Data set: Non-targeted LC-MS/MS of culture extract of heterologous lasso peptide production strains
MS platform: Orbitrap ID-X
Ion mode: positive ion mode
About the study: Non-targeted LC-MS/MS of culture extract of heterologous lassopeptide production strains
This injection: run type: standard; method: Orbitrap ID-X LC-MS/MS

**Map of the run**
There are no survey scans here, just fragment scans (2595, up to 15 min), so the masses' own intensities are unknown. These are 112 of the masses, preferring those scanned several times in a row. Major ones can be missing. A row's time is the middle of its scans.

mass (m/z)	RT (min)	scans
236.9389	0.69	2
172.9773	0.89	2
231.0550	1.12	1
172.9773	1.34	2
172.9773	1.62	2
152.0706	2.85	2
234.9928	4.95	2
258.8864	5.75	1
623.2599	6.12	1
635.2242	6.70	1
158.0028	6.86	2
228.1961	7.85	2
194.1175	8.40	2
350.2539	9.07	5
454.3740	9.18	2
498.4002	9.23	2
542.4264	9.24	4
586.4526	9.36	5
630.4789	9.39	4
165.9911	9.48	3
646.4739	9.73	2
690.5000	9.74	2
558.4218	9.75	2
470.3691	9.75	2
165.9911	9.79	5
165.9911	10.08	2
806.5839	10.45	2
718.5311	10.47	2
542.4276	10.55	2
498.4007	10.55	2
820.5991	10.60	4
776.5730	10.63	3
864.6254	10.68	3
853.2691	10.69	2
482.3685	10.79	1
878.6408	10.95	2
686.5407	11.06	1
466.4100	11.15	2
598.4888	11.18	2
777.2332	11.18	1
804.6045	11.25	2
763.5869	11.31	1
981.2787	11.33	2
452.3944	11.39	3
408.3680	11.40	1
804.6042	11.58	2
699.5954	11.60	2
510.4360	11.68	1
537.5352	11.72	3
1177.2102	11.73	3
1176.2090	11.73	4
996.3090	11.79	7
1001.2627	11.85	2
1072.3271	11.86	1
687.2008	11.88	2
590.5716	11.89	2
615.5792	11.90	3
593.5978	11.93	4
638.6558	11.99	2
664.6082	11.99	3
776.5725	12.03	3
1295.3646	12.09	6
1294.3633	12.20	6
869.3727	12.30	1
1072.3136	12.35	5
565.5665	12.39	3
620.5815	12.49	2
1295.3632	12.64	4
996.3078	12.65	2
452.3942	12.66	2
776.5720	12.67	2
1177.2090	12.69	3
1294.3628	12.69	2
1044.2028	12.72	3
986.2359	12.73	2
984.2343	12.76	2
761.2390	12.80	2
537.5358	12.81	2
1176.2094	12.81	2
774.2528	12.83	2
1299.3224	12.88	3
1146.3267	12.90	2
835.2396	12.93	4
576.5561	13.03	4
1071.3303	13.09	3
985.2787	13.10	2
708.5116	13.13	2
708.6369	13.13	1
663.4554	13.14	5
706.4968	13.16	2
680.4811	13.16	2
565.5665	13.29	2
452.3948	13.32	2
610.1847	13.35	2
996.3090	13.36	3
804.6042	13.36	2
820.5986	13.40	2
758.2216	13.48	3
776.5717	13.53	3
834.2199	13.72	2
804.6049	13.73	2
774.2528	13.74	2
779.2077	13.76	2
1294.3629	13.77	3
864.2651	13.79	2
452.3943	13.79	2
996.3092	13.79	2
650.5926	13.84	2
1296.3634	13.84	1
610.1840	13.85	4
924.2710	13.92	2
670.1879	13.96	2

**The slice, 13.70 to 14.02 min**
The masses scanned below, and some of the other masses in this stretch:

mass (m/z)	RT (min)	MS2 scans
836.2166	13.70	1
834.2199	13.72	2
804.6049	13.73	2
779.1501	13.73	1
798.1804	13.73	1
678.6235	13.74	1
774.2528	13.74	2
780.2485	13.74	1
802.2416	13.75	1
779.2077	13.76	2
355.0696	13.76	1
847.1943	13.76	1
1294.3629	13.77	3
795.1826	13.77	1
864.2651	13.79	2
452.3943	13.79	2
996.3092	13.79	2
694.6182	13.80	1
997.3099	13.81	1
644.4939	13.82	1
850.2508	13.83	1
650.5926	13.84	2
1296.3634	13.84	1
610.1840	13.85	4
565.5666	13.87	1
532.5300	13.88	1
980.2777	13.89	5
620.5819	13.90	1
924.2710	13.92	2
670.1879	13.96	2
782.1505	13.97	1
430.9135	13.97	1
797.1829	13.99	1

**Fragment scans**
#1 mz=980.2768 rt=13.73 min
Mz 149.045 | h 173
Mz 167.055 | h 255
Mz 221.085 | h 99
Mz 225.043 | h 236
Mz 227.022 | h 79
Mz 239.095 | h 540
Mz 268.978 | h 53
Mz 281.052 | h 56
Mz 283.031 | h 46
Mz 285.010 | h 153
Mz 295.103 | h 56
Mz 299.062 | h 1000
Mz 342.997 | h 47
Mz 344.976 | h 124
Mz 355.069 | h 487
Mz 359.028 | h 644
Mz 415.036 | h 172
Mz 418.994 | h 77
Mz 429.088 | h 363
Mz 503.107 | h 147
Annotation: Likely siloxane background ion.

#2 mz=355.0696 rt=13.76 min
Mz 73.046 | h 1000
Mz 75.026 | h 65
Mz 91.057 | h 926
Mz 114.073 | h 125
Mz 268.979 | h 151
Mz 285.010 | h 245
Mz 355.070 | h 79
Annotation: Likely siloxane background ion.

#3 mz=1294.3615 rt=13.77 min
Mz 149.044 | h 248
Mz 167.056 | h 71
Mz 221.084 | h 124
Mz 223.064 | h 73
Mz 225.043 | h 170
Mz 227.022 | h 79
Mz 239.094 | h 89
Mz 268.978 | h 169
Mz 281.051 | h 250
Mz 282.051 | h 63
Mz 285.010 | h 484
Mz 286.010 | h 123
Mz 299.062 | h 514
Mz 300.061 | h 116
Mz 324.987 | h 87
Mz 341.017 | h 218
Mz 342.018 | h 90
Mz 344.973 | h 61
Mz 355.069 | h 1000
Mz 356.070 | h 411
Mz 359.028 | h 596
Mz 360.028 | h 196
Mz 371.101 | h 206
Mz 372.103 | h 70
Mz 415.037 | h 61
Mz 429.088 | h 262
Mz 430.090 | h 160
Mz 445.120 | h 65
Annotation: Fragments with one fitting formula: 167.056 C6H7N4O2+, 149.044 C5H9O5+.

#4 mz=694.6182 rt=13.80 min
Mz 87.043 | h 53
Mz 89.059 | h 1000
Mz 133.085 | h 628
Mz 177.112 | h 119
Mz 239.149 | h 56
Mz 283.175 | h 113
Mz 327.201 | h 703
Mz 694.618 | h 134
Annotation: Fragments with one fitting formula: 89.059 C4H9O2+, 87.043 C4H7O2+.

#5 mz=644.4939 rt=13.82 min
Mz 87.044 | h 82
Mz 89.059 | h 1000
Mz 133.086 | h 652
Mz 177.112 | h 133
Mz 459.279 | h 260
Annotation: Likely formula C32H66O11 ([M+NH4]+, ion C32H70NO11+).
Ranked candidates for C32H66O11 [M+NH4]+: CCCCCCCCCCCCOCCOCCOCCOCCOCCOCCOCCOCCOCCOCCO: 0.37; CC(C)CC(C)CC(CC(C)C)OCCOCCOCCOCCOCCOCCOCCOCCOCCOCCO: 0.06; CCCCCCCCCCC(C)OCCOCCOCCOCCOCCOCCOCCOCCOCCOCCO (in silico): 0.04; none of these: 0.53
Annotated peaks: m/z 87.044 C4H7O2+; m/z 89.059 C4H9O2+; m/z 177.112 C8H17O4+; m/z 459.279 C20H43O11+

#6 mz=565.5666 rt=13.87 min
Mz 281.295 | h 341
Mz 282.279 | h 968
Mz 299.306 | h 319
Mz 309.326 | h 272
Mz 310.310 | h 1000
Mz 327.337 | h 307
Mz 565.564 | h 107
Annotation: [M+H]+ of C36H72N2O2; probably N-[2-(hexadecanoylamino)ethyl]octadecanamide, CCCCCCCCCCCCCCCCCC(=O)NCCNC(=O)CCCCCCCCCCCCCCC or a near isomer.
Annotated peaks: m/z 281.295 C18H37N2+; m/z 282.279 C18H36NO+; m/z 299.306 C18H39N2O+; m/z 309.326 C20H41N2+; m/z 310.310 C20H40NO+; m/z 327.337 C20H43N2O+; m/z 565.564 precursor

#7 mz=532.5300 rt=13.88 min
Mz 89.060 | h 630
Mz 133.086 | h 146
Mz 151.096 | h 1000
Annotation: [M+NH4]+ of C32H66O4; a weak lead is 2-[2-(2-hexacosoxyethoxy)ethoxy]ethanol, CCCCCCCCCCCCCCCCCCCCCCCCCCOCCOCCOCCO or something close to it. Likely class: Organooxygen compounds.
Annotated peaks: m/z 151.096 C6H15O4+

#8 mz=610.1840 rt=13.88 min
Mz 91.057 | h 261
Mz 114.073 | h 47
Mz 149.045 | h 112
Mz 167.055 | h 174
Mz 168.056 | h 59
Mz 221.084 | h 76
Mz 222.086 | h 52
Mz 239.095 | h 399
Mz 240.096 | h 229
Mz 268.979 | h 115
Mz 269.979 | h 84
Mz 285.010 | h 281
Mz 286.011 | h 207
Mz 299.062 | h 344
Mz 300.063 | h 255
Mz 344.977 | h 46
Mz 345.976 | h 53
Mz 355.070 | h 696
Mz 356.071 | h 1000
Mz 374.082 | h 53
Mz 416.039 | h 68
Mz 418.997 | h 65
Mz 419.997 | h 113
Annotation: Likely siloxane background ion.

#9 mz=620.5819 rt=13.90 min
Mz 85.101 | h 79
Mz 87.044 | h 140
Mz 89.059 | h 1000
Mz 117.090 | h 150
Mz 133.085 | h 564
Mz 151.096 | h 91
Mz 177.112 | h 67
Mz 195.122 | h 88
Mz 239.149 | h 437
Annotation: Fragments with one fitting formula: 117.090 C6H13O2+, 89.059 C4H9O2+, 87.044 C4H7O2+, 85.101 C6H13+.

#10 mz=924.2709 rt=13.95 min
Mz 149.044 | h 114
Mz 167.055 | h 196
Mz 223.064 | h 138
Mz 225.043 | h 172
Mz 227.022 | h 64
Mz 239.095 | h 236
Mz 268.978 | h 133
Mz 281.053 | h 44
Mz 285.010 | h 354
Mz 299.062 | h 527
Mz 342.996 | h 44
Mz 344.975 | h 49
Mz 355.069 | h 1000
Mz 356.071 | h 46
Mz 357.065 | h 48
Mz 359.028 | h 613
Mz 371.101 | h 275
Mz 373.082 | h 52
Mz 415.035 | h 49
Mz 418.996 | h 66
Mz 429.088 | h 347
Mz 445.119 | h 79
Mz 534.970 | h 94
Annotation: Likely siloxane background ion.

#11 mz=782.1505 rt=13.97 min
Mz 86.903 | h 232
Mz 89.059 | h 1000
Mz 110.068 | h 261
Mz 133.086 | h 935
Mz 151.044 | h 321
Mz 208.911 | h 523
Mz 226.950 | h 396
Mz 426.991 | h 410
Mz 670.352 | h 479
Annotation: Fragments with one fitting formula: 89.059 C4H9O2+.

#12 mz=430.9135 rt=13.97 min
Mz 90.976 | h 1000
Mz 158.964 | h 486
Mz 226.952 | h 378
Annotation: Likely salt cluster ion.

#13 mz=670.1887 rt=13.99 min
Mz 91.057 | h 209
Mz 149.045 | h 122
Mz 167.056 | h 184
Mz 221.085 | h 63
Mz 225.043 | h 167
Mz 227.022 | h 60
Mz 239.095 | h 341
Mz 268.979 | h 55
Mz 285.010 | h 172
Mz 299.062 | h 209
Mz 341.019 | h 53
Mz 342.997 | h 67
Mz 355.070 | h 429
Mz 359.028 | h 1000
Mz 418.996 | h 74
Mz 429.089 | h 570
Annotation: Likely siloxane background ion.

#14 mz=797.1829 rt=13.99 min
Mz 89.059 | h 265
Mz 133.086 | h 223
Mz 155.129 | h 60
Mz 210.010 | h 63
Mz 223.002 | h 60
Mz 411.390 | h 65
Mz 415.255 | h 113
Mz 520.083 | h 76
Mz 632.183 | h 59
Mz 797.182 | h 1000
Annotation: Fragments with one fitting formula: 155.129 C7H15N4+, 89.059 C4H9O2+.

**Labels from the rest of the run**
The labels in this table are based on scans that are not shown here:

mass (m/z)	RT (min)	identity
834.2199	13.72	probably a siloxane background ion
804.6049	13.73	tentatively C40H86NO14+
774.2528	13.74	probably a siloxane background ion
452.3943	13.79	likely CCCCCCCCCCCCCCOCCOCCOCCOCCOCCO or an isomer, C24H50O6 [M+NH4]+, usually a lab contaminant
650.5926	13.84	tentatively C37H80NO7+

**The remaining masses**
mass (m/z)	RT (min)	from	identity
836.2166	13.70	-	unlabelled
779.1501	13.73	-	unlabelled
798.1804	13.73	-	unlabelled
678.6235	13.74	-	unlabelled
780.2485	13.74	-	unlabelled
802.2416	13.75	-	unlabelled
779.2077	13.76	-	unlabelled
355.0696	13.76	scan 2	probably a siloxane background ion
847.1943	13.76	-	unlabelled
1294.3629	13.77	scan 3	unlabelled
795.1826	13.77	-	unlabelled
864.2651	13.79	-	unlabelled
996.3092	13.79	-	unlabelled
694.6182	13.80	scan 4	unlabelled
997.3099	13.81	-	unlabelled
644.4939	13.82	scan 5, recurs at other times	probably C32H66O11 [M+NH4]+ (perhaps background, or a peak's tail)
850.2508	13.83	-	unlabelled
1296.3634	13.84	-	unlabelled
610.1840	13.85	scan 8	probably a siloxane background ion
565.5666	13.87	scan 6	likely N-[2-(hexadecanoylamino)ethyl]octadecanamide or an isomer, C36H72N2O2 [M+H]+, usually a lab contaminant
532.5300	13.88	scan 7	tentatively 2-[2-(2-hexacosoxyethoxy)ethoxy]ethanol or an isomer, C32H66O4 [M+NH4]+, usually a lab contaminant
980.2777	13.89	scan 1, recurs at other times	probably a siloxane background ion (perhaps background, or a peak's tail)
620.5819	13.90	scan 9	unlabelled
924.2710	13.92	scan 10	probably a siloxane background ion
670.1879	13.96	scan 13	probably a siloxane background ion
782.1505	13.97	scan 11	unlabelled
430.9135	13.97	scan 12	probably a salt cluster ion
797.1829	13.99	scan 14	unlabelled